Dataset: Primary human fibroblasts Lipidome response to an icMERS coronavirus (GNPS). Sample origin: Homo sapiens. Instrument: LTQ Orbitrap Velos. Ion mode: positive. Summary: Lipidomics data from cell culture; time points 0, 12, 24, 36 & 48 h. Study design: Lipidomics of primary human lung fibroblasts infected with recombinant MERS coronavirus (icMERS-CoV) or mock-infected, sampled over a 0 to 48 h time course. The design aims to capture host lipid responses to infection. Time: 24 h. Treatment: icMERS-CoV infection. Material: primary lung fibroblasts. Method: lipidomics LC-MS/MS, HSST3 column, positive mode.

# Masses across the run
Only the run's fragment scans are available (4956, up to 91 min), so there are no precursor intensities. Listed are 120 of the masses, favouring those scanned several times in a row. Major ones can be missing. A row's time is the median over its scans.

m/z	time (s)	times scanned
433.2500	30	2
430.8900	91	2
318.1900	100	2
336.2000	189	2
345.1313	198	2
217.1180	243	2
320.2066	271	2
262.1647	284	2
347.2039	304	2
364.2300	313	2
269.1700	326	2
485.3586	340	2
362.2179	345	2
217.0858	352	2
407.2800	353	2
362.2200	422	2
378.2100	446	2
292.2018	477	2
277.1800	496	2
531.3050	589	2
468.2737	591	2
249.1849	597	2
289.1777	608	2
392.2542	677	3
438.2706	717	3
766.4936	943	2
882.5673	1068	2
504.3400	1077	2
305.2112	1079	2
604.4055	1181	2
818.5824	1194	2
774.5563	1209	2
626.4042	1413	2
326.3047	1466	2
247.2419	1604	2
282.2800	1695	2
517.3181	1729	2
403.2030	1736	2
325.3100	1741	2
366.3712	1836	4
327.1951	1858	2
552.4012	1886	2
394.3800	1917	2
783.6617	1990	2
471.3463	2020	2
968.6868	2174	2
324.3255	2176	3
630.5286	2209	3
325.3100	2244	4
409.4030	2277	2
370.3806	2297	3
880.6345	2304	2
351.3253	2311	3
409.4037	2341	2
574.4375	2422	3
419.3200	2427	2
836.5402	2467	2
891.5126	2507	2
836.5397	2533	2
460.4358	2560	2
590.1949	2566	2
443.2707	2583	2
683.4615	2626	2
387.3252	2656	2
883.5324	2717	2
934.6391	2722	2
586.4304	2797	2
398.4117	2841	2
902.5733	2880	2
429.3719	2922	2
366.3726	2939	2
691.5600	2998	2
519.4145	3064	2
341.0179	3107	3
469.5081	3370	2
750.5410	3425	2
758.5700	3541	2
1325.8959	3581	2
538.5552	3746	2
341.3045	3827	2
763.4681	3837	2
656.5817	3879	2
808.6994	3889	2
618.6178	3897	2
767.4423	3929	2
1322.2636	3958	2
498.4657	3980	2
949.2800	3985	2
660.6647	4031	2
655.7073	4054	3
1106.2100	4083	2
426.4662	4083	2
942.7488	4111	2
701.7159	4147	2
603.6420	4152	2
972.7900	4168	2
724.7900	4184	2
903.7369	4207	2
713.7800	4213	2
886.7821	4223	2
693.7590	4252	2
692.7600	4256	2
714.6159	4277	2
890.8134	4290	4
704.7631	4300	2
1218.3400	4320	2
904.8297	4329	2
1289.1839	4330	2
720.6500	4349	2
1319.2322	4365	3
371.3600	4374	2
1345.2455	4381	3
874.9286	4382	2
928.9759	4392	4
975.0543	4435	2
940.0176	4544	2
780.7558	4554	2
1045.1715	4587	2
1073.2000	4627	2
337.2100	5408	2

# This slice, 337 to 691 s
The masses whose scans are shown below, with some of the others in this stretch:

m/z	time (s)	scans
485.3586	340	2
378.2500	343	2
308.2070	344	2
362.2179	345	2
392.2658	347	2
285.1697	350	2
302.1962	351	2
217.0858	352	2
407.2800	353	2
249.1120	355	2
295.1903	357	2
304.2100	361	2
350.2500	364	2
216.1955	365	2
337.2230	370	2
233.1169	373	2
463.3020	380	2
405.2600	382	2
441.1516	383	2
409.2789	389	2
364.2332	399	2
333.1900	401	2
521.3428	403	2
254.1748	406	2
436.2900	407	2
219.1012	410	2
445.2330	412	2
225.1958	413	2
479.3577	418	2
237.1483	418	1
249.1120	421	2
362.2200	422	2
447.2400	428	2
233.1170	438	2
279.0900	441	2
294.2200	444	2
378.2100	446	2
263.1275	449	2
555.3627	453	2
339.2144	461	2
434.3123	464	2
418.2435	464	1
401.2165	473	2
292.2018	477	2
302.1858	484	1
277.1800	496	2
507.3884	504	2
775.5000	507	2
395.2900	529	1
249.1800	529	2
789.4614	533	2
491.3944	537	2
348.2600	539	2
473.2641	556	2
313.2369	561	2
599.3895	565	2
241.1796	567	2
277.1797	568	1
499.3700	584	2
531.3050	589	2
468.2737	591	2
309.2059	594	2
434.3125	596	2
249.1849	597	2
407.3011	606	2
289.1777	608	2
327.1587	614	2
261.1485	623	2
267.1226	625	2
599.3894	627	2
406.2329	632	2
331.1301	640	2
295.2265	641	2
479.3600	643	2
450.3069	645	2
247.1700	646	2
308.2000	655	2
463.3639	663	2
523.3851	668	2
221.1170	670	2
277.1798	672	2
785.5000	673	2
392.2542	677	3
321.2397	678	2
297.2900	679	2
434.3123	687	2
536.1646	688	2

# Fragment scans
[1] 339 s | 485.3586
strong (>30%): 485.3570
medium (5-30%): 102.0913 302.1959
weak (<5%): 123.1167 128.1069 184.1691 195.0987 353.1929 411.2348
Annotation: Fragment formulas: 302.1959 C15H28NO5+, 102.0913 C5H12NO+. C26H49N2O6+; most likely C26H48N2O6 as [M+H]+. No structure assigned.
Ranked candidates for C26H48N2O6 [M+H]+:
- CC1(C)CC(OC(=O)CCC(=O)OC2CC(C)(C)N(CCO)C(C)(C)C2)CC(C)(C)N1CCO: 49%
- CCON1C(C)(C)CC(OC(=O)CCC(=O)OC2CC(C)(C)N(OCC)C(C)(C)C2)CC1(C)C: 8%
- other: 43%

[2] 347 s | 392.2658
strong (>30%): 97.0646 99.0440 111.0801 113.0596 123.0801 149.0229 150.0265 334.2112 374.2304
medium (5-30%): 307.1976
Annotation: No formula scored well. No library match.

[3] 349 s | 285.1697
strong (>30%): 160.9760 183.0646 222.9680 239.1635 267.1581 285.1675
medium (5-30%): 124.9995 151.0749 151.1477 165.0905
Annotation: Losses from the precursor: H2O to 267.1581, CH2O2 to 239.1635. Tentatively Dihydroartemisinin, CC1CCC2C(C)C(O)OC3OC4(C)CCC1C32OO4 (C15H24O5, [M+H]+). This scan alone may not settle the call.
Ranked candidates for C15H24O5 [M+H]+:
- Dihydroartemisinin, CC1CCC2C(C)C(O)OC3OC4(C)CCC1C32OO4: 51%
- CC1CCC2C(C)C(O)OC3OCC4(C)CC1C32OO4: 11%
- CC1CCC2C(C)(O)COC3OC4(C)CCC1C32OO4: 6%
- other: 32%

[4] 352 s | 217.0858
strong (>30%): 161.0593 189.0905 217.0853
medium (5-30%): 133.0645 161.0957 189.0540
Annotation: Assigned product ions: 189.0905 C12H13O2+, 189.0540 C11H9O3+, 161.0593 C10H9O2+. Composition C13H13O3+; not identified further.

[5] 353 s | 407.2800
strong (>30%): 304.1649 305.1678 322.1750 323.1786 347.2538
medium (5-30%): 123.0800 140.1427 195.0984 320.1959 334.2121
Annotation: Small ions: 140.1427 C9H18N+. No formula scored well. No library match.

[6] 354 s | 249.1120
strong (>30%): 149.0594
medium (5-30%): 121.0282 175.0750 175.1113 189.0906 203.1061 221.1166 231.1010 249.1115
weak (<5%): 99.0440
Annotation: Composition C14H17O4+; not identified further.

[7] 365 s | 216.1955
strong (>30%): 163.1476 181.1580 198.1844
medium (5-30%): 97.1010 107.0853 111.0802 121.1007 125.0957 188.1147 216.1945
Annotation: Peaks explained: 181.1580 C12H21O+, 163.1476 C12H19+. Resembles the [M+H]+ spectrum of 3-hydroxylauric acid (CCCCCCCCCC(O)CC(=O)O, m/z 217.1798); the precursor differs by +HN -O. Formula C12H25NO2, [M+H]+. The link is tentative.

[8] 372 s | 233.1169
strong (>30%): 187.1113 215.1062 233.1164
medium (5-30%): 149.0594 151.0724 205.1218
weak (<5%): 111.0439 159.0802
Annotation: Composition C14H17O3+; not identified further.

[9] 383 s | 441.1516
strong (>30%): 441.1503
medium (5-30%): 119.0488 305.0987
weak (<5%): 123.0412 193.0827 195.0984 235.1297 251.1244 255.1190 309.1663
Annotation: C22H26NaO8+; most likely C22H26O8 as [M+Na]+. No structure assigned.
Ranked candidates for C22H26O8 [M+Na]+:
- Cc1ccc(C(=O)OCC(O)C(O)C(O)C(O)COC(=O)c2ccc(C)cc2)cc1 (in silico): 13%
- O=C(Cc1ccccc1)OCC(O)C(O)C(O)C(O)COC(=O)Cc1ccccc1: 3%
- other: 84%

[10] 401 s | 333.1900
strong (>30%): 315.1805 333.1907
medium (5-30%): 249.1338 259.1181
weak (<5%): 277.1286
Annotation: Assigned ions: 315.1805 C17H23N4O2+, 259.1181 C13H15N4O2+. C17H25N4O3+; most likely C17H24N4O3 as [M+H]+. No structure assigned.
Ranked candidates for C17H24N4O3 [M+H]+:
- CN(C)c1cc2c(cc1NC(=O)C(C)(C)C)n(C)c(=O)c(=O)n2C: 13%
- CC(C)c1cnc2c(c1NC(=O)C(C)(C)C)c(=O)n(C)c(=O)n2C: 7%
- CCCc1cnc2c(c1NC(=O)C(C)(C)C)c(=O)n(C)c(=O)n2C: 5%
- other: 75%

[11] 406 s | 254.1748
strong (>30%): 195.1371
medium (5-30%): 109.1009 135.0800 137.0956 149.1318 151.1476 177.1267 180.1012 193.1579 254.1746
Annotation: Composition C14H24NO3+; not identified further.
Ranked candidates for C14H23NO3 [M+H]+:
- 2-(2,4-ditert-butyl-5-oxofuran-2-yl)acetamide, CC(C)(C)C1=CC(CC(N)=O)(C(C)(C)C)OC1=O: 7%
- CC(C)C1C(=O)NC(=O)CC12CCOC(C)(C)C2: 4%
- CCCC1C(=O)NC(=O)CC12CCOC(C)(C)C2: 3%
- other: 86%

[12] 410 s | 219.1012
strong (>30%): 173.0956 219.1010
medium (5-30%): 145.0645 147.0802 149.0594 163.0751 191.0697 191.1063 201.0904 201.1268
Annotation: Composition C13H15O3+; not identified further.

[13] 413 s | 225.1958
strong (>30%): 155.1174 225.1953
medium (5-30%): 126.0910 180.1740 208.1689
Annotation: C13H25N2O+; most likely C13H24N2O as [M+H]+. No structure assigned.

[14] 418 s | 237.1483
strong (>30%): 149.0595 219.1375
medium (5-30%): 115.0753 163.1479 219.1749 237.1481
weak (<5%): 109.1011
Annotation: Peaks explained: 219.1375 C14H19O2+, 163.1479 C12H19+, 149.0595 C9H9O2+. Composition C14H21O3+; not identified further.

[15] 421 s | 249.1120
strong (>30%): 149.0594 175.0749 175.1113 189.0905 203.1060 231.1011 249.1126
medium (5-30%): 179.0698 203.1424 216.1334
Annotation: C14H17O4+; most likely C14H16O4 as [M+H]+. No structure assigned.

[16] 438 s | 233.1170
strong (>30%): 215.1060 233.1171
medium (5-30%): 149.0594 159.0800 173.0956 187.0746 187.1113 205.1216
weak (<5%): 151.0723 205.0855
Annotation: Composition C14H17O3+; not identified further.

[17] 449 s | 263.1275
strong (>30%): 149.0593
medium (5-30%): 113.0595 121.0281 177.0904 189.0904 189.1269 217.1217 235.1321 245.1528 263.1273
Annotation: Composition C15H19O4+; not identified further.

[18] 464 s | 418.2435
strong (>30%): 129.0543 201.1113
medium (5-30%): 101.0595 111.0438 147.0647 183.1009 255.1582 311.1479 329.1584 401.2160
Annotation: Level 3: C20H32O8 | [M+NH4]+ | (AA-BD)2 cylic or isomer | O=C1CCCCC(=O)OCCCCOC(=O)CCCCC(=O)OCCCCO1

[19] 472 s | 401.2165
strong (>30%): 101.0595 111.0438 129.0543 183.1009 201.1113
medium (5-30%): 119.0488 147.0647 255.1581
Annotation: Composition C20H33O8+; not identified further.

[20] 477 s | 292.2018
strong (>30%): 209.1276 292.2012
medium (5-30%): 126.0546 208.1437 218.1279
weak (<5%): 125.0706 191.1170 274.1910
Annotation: Peaks explained: 274.1910 C16H24N3O+, 218.1279 C12H16N3O+, 209.1276 C11H17N2O2+, 208.1437 C11H18N3O+, 126.0546 C6H8NO2+, 125.0706 C6H9N2O+. C16H26N3O2+; most likely C16H25N3O2 as [M+H]+. No structure assigned.

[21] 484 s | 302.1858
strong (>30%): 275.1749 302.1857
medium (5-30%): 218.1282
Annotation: Fragments: 275.1749 C16H23N2O2+, 218.1282 C12H16N3O+. C17H24N3O2+; most likely C17H23N3O2 as [M+H]+. No structure assigned.

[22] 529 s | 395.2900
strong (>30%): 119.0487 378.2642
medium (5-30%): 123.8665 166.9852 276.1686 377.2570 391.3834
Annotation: Peaks explained: 378.2642 C22H36NO4+, 119.0487 C8H7O+. Ion formula probably C22H39N2O4+.

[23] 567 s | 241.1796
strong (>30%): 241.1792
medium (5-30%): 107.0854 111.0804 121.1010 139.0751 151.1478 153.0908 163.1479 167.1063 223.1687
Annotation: Composition C14H25O3+; not identified further.

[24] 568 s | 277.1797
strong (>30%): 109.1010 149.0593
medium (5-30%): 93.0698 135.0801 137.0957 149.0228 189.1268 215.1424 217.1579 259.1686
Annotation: C17H25O3+; most likely C17H24O3 as [M+H]+. No structure assigned.

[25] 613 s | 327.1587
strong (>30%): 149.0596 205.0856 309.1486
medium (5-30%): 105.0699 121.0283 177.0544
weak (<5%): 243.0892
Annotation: Assigned product ions: 205.0856 C12H13O3+, 149.0596 C9H9O2+. Composition C20H23O4+; not identified further. Class: Organooxygen compounds.

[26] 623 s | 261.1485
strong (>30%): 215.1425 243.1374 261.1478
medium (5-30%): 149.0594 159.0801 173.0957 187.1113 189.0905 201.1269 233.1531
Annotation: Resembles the [M+H-H2O]+ spectrum of parthenolide (C=C1C(=O)OC2C1CCC(C)=CCCC1(C)OC21, m/z 231.1380); the precursor differs by +CH2O. That gives C16H21O3+. The link is tentative.

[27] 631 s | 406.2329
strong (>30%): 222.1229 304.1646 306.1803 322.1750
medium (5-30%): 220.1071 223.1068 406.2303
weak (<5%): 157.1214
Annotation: Assigned product ions: 322.1750 C16H24N3O4+, 306.1803 C16H24N3O3+, 304.1646 C16H22N3O3+, 222.1229 C11H16N3O2+. C21H32N3O5+; most likely C21H31N3O5 as [M+H]+. No structure assigned.

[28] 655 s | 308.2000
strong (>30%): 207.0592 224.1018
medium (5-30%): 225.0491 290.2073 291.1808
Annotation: Ion formula probably C21H26NO+. This scan alone may not settle the call. Some main peaks are unassigned, so the spectrum may be mixed.

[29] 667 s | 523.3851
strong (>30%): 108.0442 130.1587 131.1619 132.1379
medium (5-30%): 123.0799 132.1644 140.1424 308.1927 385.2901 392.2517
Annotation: Small ions: 140.1424 C9H18N+, 132.1379 C7H18NO+, 130.1587 C8H20N+. No formula scored well. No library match.

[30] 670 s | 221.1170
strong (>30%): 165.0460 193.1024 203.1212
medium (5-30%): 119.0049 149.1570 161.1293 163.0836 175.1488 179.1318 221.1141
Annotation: Composition C13H17O3+; not identified further. This scan alone may not settle the call. Some main peaks are unassigned, so the spectrum may be mixed.

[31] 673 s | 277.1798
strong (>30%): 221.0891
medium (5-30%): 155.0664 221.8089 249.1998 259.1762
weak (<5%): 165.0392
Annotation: Ion formula probably C17H25O3+. This ion alone may not settle the call. Some main peaks are unassigned, so the spectrum may be mixed.

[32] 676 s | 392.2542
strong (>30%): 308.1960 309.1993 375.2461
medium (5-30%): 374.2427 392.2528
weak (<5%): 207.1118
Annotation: Losses from the precursor: H2O to 374.2427. Ion formula probably C21H34N3O4+. This scan alone may not settle the call. Some main peaks are unassigned, so the spectrum may be mixed.

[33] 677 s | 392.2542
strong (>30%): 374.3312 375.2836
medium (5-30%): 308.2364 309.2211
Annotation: Ion formula probably C21H34N3O4+. This scan alone may not settle the call. Some main peaks are unassigned, so the spectrum may be mixed.

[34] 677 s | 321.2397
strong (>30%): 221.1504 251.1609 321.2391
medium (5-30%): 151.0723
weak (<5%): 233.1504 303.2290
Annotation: Ion formula probably C18H34NaO3+. This spectrum alone may not be enough to confirm it.

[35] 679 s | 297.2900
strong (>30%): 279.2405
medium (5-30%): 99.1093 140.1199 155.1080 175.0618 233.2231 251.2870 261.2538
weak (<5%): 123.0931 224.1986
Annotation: Composition C18H37N2O+; not identified further. This scan alone may not settle the call. Some main peaks are unassigned, so the spectrum may be mixed.

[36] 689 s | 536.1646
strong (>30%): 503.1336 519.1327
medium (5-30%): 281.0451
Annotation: Likely siloxane background ion. This scan alone may not settle the call.

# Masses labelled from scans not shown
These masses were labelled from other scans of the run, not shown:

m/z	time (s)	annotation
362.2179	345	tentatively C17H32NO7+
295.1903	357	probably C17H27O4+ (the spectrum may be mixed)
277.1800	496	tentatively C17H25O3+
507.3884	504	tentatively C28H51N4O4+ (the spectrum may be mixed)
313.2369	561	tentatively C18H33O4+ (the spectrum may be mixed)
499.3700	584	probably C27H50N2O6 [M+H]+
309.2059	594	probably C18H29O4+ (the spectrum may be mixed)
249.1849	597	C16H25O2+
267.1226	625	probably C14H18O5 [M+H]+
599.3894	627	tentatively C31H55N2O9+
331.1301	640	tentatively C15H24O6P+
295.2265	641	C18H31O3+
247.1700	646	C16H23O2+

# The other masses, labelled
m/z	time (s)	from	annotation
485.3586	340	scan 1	probably C26H48N2O6 [M+H]+
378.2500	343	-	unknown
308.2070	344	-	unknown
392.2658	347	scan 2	unknown
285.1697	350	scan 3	tentatively Dihydroartemisinin, C15H24O5 [M+H]+
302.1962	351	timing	probably [M+NH4]+ of the molecule that gives 285.1697 (tentatively Dihydroartemisinin)
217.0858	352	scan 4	C13H13O3+
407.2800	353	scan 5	unknown
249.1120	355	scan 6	C14H17O4+
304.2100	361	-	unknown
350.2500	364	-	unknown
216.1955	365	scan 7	probably C12H25NO2 [M+H]+
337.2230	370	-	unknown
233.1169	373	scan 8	C14H17O3+
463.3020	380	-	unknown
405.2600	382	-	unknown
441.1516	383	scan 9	probably C22H26O8 [M+Na]+
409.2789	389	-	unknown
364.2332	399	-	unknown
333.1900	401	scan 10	probably C17H24N4O3 [M+H]+
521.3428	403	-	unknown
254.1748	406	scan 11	C14H24NO3+
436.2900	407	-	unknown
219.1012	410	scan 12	C13H15O3+
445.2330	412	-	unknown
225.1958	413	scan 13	probably C13H24N2O [M+H]+
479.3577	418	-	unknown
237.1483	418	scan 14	C14H21O3+
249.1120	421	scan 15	probably C14H16O4 [M+H]+
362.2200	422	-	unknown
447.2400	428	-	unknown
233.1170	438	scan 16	C14H17O3+
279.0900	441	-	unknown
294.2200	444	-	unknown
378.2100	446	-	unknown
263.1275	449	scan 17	C15H19O4+
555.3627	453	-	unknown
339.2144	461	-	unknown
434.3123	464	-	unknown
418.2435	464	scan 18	tentatively (AA-BD)2 cylic or an isomer, C20H32O8 [M+NH4]+, usually a lab contaminant
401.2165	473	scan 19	C20H33O8+
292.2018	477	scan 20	probably C16H25N3O2 [M+H]+
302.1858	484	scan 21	probably C17H23N3O2 [M+H]+
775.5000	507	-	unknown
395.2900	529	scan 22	tentatively C22H39N2O4+
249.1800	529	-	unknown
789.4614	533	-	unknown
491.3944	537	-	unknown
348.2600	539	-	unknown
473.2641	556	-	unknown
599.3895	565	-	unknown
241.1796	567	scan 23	C14H25O3+
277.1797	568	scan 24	probably C17H24O3 [M+H]+
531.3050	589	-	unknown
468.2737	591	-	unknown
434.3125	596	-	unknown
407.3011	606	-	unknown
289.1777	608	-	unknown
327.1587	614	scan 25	C20H23O4+
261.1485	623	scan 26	C16H21O3+
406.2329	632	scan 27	probably C21H31N3O5 [M+H]+
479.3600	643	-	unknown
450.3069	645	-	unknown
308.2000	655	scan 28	tentatively C21H26NO+ (the spectrum may be mixed)
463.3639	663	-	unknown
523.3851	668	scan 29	unknown
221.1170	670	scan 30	probably C13H17O3+ (the spectrum may be mixed)
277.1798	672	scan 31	tentatively C17H25O3+ (the spectrum may be mixed)
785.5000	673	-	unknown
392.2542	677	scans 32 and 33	tentatively C21H34N3O4+ (the spectrum may be mixed)
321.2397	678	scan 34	tentatively C18H34NaO3+
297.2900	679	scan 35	probably C18H37N2O+ (the spectrum may be mixed)
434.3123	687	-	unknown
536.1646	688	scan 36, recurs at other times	probably a siloxane background ion (perhaps background, or a peak's tail)

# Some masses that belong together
- At 350 s, 2 masses probably come from one molecule, tentatively Dihydroartemisinin (C15H24O5): 285.1697 [M+H]+ and 302.1962 [M+NH4]+.